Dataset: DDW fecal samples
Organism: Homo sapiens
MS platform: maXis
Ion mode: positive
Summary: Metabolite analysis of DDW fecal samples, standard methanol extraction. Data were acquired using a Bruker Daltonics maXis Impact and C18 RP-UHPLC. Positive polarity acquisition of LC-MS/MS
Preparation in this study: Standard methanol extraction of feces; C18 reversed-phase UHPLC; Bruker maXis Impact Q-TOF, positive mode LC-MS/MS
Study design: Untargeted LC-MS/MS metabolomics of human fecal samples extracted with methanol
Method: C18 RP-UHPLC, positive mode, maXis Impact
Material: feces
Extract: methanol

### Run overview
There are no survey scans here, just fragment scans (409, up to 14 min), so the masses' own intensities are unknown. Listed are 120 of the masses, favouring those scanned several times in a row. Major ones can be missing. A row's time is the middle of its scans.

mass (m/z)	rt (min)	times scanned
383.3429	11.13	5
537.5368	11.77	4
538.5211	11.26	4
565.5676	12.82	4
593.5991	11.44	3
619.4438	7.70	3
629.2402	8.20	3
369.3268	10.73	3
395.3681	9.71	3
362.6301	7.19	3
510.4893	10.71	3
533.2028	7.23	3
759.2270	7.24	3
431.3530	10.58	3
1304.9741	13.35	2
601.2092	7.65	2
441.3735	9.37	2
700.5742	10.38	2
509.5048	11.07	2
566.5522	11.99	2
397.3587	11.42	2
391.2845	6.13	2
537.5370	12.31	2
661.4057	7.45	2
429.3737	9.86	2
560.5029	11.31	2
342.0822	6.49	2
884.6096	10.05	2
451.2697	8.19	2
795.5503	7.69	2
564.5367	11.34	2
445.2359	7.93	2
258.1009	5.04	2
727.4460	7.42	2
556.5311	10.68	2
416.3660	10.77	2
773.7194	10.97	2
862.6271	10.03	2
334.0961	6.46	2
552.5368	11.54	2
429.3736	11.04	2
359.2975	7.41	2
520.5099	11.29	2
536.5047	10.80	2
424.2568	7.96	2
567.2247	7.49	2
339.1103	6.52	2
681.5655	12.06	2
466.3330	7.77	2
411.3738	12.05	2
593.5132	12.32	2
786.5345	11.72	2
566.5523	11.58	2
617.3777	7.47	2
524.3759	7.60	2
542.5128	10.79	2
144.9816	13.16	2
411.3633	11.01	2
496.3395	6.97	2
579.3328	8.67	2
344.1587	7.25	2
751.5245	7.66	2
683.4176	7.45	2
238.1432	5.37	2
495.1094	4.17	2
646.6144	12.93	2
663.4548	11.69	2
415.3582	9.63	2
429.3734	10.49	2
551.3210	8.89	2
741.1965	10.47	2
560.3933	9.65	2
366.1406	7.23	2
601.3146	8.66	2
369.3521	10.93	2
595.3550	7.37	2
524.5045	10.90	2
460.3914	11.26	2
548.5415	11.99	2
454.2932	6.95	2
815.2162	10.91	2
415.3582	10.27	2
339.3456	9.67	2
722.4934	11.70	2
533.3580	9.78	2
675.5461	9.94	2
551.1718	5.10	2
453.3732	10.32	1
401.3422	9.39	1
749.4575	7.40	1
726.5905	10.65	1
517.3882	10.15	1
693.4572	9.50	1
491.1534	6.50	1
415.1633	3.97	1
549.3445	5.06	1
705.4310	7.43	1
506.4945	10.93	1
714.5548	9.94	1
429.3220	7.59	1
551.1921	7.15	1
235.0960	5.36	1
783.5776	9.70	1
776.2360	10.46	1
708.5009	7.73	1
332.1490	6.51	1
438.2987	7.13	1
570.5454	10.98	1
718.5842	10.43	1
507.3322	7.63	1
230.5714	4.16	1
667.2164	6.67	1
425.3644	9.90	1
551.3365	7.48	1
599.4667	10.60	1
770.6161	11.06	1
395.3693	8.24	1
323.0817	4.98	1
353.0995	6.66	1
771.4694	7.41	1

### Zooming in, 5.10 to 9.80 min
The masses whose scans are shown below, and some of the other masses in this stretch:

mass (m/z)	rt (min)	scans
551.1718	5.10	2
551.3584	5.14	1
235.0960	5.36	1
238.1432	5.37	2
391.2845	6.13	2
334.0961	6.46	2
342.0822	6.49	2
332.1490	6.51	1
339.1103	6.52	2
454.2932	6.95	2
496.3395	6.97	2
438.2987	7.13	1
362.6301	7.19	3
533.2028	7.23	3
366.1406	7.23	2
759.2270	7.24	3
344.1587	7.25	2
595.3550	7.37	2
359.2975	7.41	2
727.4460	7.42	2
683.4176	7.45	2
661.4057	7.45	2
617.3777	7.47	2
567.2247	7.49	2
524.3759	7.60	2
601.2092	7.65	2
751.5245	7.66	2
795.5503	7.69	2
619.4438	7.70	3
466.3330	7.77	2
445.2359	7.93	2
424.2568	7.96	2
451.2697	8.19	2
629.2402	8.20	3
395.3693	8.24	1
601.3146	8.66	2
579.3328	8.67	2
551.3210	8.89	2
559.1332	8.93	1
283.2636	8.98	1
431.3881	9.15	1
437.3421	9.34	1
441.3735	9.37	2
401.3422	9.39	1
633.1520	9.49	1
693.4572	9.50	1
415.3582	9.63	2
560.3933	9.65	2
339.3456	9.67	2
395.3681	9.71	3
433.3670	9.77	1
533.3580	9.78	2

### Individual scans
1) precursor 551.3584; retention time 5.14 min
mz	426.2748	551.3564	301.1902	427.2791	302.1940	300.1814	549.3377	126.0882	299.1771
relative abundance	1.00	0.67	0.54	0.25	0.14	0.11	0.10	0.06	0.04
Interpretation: Ion formula probably C32H47N4O4+.
Assigned peaks:
  299.1771: C18H23N2O2+
  301.1902: C18H25N2O2+
  426.2748: C25H36N3O3+
  551.3564: precursor

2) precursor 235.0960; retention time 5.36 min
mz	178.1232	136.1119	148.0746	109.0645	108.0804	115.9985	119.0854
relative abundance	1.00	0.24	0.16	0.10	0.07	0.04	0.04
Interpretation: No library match. No confident formula.

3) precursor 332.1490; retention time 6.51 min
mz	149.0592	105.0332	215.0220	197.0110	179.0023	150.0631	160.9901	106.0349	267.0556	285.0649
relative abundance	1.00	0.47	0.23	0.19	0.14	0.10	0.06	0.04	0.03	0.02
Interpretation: Composition C18H22NO5+; not identified further. Likely class: Benzene and substituted derivatives.
Assigned peaks:
  105.0332: C7H5O+
  149.0592: C9H9O2+

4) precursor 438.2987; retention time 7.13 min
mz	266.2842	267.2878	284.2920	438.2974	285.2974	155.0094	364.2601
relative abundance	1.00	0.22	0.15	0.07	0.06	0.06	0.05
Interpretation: Likely formula C21H44NO6P ([M+H]+, ion C21H45NO6P+). Likely class: Glycerophospholipids.
Assigned peaks:
  155.0094: C3H8O5P+
  266.2842: C18H36N+
  364.2601: C18H39NO4P+
  438.2974: precursor

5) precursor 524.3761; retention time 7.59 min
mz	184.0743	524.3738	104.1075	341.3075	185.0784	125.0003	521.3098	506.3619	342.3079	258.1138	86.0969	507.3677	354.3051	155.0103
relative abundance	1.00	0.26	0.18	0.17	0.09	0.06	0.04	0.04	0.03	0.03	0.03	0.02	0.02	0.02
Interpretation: LPC 18:0, C26H54NO7P, [M+H]+ (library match).
Assigned peaks:
  86.0969: C5H12N+
  104.1075: C5H14NO+
  125.0003: C2H6O4P+
  184.0743: C5H15NO4P+
  506.3619: C26H53NO6P+
  524.3738: precursor

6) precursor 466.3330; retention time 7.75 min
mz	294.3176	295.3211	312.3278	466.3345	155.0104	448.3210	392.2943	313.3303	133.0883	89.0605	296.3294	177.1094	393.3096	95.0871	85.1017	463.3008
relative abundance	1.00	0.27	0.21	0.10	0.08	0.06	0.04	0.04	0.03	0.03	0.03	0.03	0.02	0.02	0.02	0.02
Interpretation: Likely formula C23H48NO6P ([M+H]+, ion C23H49NO6P+). Likely class: Glycerophospholipids.
Assigned peaks:
  155.0104: C3H8O5P+
  294.3176: C20H40N+
  312.3278: C20H42NO+
  392.2943: C20H43NO4P+
  448.3210: C23H47NO5P+
  466.3345: precursor
Possible structures for C23H48NO6P [M+H]+ (probability):
  CCCCCCCCC=CCCCCCCCCNCCOP(=O)(O)OCC(O)CO (in silico), p=9%
  not listed, p=91%

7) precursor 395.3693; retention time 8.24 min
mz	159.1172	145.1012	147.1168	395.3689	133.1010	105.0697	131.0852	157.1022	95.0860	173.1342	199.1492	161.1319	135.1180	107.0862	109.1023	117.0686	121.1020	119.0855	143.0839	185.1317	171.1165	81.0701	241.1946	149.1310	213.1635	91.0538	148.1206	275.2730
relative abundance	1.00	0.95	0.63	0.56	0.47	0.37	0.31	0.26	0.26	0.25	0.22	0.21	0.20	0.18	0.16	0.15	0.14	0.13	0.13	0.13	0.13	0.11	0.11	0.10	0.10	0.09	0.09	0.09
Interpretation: Ion formula probably C29H47+. Likely class: Steroids and steroid derivatives.
Assigned peaks:
  81.0701: C6H9+
  91.0538: C7H7+
  95.0860: C7H11+
  105.0697: C8H9+
  107.0862: C8H11+
  109.1023: C8H13+
  119.0855: C9H11+
  121.1020: C9H13+
  131.0852: C10H11+
  133.1010: C10H13+
  135.1180: C10H15+
  145.1012: C11H13+
  147.1168: C11H15+
  157.1022: C12H13+
  159.1172: C12H15+
  161.1319: C12H17+
  171.1165: C13H15+
  185.1317: C14H17+
  199.1492: C15H19+
  213.1635: C16H21+
  241.1946: C18H25+
  275.2730: C20H35+
  395.3689: precursor
Possible structures (probability):
  Ikshusterol, CCC(CCC(C)C1CCC2C3C(O)C=C4CC(O)CCC4(C)C3CCC12C)C(C)C as [M+H-2H2O]+, p=19%
  Stigmast-4-ene-3,6-diol, CCC(CCC(C)C1CCC2C3CC(O)C4=CC(O)CCC4(C)C3CCC12C)C(C)C as [M+H-2H2O]+, p=4%
  CCC(CCC(C)C1CCC2C3C=CC4=CC=CCC4(C)C3CCC12C)C(C)C as [M+H]+, p=4%
  not listed, p=73%

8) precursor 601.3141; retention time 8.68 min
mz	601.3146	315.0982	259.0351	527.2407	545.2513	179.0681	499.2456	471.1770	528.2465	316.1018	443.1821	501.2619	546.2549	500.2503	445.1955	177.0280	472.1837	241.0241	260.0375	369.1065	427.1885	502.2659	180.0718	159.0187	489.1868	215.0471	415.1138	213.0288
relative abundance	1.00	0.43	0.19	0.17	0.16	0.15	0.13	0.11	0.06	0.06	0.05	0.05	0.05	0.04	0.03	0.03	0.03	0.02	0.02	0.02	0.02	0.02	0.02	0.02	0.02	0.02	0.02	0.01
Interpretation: Likely formula C28H51O10P ([M+Na]+, ion C28H51NaO10P+).
Assigned peaks:
  159.0187: C4H9NaO3P+
  177.0280: C4H11NaO4P+
  179.0681: C8H12NaO3+
  241.0241: C8H11NaO5P+
  369.1065: C15H23NaO7P+
  427.1885: C19H33NaO7P+
  443.1821: C19H33NaO8P+
  471.1770: C20H33NaO9P+
  527.2407: C24H41NaO9P+
  545.2513: C24H43NaO10P+
  601.3146: precursor

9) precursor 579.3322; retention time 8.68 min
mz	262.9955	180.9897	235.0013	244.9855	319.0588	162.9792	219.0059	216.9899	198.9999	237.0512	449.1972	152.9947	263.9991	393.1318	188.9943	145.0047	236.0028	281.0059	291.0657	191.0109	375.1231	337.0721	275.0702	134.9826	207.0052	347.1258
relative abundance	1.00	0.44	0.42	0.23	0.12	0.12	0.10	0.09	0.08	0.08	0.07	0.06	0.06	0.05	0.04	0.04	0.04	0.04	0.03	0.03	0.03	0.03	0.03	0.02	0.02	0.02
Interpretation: Appears at about the same time as scan 8, and together they fit one molecule, C28H51O10P, as [M+Na]+ there and [M+H]+ here. The ion is then C28H52O10P+.
Assigned peaks:
  145.0047: C5H6O3P+
  152.9947: C3H6O5P+
  162.9792: C4H4O5P+
  180.9897: C4H6O6P+
  188.9943: C6H6O5P+
  198.9999: C4H8O7P+
  216.9899: C7H6O6P+
  219.0059: C7H8O6P+
  237.0512: C8H14O6P+
  244.9855: C8H6O7P+
  262.9955: C8H8O8P+
  393.1318: C16H26O9P+

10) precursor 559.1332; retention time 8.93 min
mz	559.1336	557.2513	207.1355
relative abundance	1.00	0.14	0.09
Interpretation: Reads as siloxane background ion. A better scan would help confirm this.

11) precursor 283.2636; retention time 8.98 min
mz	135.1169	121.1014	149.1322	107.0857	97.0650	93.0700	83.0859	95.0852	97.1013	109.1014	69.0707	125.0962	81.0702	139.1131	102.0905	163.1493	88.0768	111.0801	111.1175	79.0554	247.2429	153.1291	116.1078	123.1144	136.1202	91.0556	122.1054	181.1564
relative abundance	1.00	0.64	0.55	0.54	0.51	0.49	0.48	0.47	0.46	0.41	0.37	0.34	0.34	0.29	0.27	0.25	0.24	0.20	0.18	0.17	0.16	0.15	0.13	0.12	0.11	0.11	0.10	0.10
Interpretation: Likely formula C18H34O2 ([M+H]+, ion C18H35O2+).
Assigned peaks:
  69.0707: C5H9+
  79.0554: C6H7+
  81.0702: C6H9+
  83.0859: C6H11+
  93.0700: C7H9+
  95.0852: C7H11+
  97.0650: C6H9O+
  97.1013: C7H13+
  107.0857: C8H11+
  109.1014: C8H13+
  111.0801: C7H11O+
  111.1175: C8H15+
  121.1014: C9H13+
  125.0962: C8H13O+
  135.1169: C10H15+
  149.1322: C11H17+
  247.2429: C18H31+

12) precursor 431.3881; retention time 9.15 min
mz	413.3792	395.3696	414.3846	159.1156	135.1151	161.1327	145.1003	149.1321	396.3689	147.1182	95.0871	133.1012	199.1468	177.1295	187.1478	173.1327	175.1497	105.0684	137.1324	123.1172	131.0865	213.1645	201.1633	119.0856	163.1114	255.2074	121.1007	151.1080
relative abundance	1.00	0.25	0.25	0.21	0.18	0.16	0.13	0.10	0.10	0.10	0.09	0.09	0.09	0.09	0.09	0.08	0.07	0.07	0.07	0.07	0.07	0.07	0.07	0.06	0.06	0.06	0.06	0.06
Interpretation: Likely formula C29H50O2 ([M+H]+, ion C29H51O2+).
Assigned peaks:
  119.0856: C9H11+
  121.1007: C9H13+
  123.1172: C9H15+
  131.0865: C10H11+
  133.1012: C10H13+
  137.1324: C10H17+
  145.1003: C11H13+
  149.1321: C11H17+
  161.1327: C12H17+
  163.1114: C11H15O+
  173.1327: C13H17+
  187.1478: C14H19+
  199.1468: C15H19+
  201.1633: C15H21+
  213.1645: C16H21+
  395.3696: C29H47+
  413.3792: C29H49O+
Possible structures for C29H50O2 [M+H]+ (probability):
  Stigmast-4-ene-3,6-diol, CCC(CCC(C)C1CCC2C3CC(O)C4=CC(O)CCC4(C)C3CCC12C)C(C)C, p=22%
  CCC(CCC(C)C1CCC2C3C=CC4(O)CC(O)CCC4(C)C3CCC12C)C(C)C, p=7%
  CCC(CCC(C)C1CCC2C3CC4OC45CC(O)CCC5(C)C3CCC12C)C(C)C, p=4%
  CC(C)CCCC(C)C1CCC2C3CC=C4C(C)(C)C(O)C(O)CC4(C)C3CCC12C, p=3%
  not listed, p=64%

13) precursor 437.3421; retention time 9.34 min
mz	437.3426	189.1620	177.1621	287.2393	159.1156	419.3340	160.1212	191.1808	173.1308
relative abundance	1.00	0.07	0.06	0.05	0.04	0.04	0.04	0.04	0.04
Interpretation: Ion formula probably C30H45O2+. A better scan would help confirm this.

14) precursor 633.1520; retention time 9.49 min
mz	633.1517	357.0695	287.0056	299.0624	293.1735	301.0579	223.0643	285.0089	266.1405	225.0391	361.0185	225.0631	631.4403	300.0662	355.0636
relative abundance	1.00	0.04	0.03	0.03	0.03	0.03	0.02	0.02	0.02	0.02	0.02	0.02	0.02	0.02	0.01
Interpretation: Reads as siloxane background ion. A better scan would help confirm this.

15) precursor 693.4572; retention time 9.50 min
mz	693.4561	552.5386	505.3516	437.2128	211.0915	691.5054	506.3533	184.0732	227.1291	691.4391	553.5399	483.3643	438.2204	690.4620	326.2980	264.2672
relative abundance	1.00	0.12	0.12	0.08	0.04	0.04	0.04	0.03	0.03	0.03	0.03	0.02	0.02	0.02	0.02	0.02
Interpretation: Composition C37H66NaO10+; not identified further. A better scan would help confirm this.

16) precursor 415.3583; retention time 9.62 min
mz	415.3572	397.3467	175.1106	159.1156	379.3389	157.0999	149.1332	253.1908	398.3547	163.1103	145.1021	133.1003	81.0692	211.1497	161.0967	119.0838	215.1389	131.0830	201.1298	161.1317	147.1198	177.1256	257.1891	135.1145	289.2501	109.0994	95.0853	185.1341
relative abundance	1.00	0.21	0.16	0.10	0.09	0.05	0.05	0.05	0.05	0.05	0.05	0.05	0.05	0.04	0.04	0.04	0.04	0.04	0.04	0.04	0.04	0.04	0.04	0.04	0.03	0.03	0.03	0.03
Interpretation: Composition C28H47O2+; not identified further. A better scan would help confirm this.

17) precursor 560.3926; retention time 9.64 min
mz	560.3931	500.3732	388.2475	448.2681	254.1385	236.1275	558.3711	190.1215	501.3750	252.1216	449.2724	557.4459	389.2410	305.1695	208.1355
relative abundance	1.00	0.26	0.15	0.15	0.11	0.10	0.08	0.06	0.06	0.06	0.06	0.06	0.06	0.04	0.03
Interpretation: Likely formula C31H55NO6 ([M+Na]+, ion C31H55NNaO6+).
Assigned peaks:
  236.1275: C13H18NO3+
  254.1385: C13H20NO4+
  388.2475: C21H35NNaO4+
  448.2681: C23H39NNaO6+
  560.3931: precursor

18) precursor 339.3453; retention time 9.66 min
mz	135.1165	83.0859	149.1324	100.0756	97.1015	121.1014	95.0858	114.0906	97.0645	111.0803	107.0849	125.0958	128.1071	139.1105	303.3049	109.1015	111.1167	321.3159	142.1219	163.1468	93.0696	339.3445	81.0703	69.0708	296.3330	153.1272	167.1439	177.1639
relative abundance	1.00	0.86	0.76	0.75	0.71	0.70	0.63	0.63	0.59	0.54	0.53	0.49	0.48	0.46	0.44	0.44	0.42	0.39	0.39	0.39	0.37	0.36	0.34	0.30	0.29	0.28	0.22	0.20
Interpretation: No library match. No confident formula. Low-mass fragments fit 135.1165 C10H15+, 121.1014 C9H13+, 111.1167 C8H15+, 109.1015 C8H13+, 107.0849 C8H11+, 97.1015 C7H13+, 95.0858 C7H11+, 93.0696 C7H9+, 83.0859 C6H11+, 81.0703 C6H9+, 69.0708 C5H9+.

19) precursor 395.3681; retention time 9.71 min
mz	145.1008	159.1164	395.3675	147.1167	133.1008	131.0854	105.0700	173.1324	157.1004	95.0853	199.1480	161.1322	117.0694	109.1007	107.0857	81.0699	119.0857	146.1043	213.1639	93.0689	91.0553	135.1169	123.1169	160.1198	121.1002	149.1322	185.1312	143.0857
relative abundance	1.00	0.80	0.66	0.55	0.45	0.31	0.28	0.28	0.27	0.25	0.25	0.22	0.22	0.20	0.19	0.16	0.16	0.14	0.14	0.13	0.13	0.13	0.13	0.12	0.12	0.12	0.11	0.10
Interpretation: Ion formula probably C29H47+. Likely class: Steroids and steroid derivatives.
Assigned peaks:
  81.0699: C6H9+
  91.0553: C7H7+
  93.0689: C7H9+
  95.0853: C7H11+
  105.0700: C8H9+
  107.0857: C8H11+
  109.1007: C8H13+
  117.0694: C9H9+
  119.0857: C9H11+
  121.1002: C9H13+
  123.1169: C9H15+
  131.0854: C10H11+
  133.1008: C10H13+
  135.1169: C10H15+
  143.0857: C11H11+
  145.1008: C11H13+
  147.1167: C11H15+
  149.1322: C11H17+
  157.1004: C12H13+
  159.1164: C12H15+
  161.1322: C12H17+
  173.1324: C13H17+
  185.1312: C14H17+
  199.1480: C15H19+
  213.1639: C16H21+
  395.3675: precursor
Possible structures (probability):
  Ikshusterol, CCC(CCC(C)C1CCC2C3C(O)C=C4CC(O)CCC4(C)C3CCC12C)C(C)C as [M+H-2H2O]+, p=19%
  Stigmast-4-ene-3,6-diol, CCC(CCC(C)C1CCC2C3CC(O)C4=CC(O)CCC4(C)C3CCC12C)C(C)C as [M+H-2H2O]+, p=4%
  CCC(CCC(C)C1CCC2C3C=CC4=CC=CCC4(C)C3CCC12C)C(C)C as [M+H]+, p=4%
  not listed, p=73%

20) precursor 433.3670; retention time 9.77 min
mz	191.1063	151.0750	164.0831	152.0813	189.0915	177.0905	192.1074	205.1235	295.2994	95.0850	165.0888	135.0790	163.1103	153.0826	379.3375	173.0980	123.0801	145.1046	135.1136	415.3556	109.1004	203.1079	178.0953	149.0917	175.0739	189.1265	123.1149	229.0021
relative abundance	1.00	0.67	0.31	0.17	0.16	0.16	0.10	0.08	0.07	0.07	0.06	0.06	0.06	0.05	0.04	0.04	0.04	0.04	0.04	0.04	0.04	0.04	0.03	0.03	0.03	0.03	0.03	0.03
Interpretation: Ion formula probably C28H49O3+. Likely class: Prenol lipids.
Assigned peaks:
  95.0850: C7H11+
  123.0801: C8H11O+
  151.0750: C9H11O2+
  164.0831: C10H12O2+•
  177.0905: C11H13O2+
  189.0915: C12H13O2+
  191.1063: C12H15O2+
  205.1235: C13H17O2+
  295.2994: C20H39O+
  379.3375: C28H43+
Possible structures for C28H48O3 [M+H]+ (probability):
  13'-Hydroxy-gamma-tocopherol, Cc1c(O)cc2c(c1C)OC(C)(CCCC(C)CCCC(C)CCCC(C)CO)CC2, p=10%
  Cc1c(O)cc2c(c1C)OC(C)(CCCC(C)CCCC(C)CCCC(C)C)C(O)C2 (in silico), p=3%
  Cc1cc(O)c(C)c2c1OC(C)(CCCC(C)CCCC(C)CCCC(C)CO)CC2 (in silico), p=3%
  not listed, p=84%

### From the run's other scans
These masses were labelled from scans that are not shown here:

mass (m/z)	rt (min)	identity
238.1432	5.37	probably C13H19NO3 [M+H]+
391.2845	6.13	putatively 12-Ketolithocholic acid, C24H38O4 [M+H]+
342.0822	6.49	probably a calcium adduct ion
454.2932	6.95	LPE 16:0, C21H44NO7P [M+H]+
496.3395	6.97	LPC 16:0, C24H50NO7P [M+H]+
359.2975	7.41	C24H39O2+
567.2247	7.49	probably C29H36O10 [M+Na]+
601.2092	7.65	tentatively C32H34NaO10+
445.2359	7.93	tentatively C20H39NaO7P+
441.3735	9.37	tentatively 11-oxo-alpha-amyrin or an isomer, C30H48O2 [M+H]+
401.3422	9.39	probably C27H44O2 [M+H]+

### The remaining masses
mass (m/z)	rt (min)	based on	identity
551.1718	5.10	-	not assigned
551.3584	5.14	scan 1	tentatively C32H47N4O4+
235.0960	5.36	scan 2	not assigned
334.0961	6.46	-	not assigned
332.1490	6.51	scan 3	C18H22NO5+
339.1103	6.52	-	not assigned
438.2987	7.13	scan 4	probably C21H44NO6P [M+H]+
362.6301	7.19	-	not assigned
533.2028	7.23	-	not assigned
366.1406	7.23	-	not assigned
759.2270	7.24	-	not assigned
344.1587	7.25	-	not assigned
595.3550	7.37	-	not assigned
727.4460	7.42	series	probably a PEG-type polymer or detergent, one of a series with steps of C2H4O
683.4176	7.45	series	probably a PEG-type polymer or detergent, one of a series with steps of C2H4O
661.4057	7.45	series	probably a PEG-type polymer or detergent, one of a series with steps of C2H4O
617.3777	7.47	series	probably a PEG-type polymer or detergent, one of a series with steps of C2H4O
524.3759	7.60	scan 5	putatively LPC 18:0, C26H54NO7P [M+H]+
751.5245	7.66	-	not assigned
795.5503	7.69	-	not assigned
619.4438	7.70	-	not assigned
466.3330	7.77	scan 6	probably C23H48NO6P [M+H]+
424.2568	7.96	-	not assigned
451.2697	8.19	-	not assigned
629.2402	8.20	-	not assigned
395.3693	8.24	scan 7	tentatively C29H47+
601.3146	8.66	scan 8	probably C28H51O10P [M+Na]+
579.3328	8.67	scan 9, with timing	probably [M+H]+ of the molecule that gives 601.3146 (C28H51O10P)
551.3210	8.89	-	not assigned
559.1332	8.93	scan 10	probably a siloxane background ion
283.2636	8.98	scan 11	probably C18H34O2 [M+H]+
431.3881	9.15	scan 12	probably C29H50O2 [M+H]+
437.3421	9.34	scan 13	tentatively C30H45O2+
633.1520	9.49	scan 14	probably a siloxane background ion
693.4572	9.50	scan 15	probably C37H66NaO10+
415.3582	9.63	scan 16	probably C28H47O2+
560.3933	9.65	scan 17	probably C31H55NO6 [M+Na]+
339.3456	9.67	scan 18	not assigned
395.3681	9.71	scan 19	tentatively C29H47+
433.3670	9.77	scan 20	tentatively C28H49O3+
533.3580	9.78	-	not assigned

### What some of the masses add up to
- At 8.66 min, 2 masses probably come from one molecule, C28H51O10P: 601.3146 [M+Na]+ and 579.3328 [M+H]+.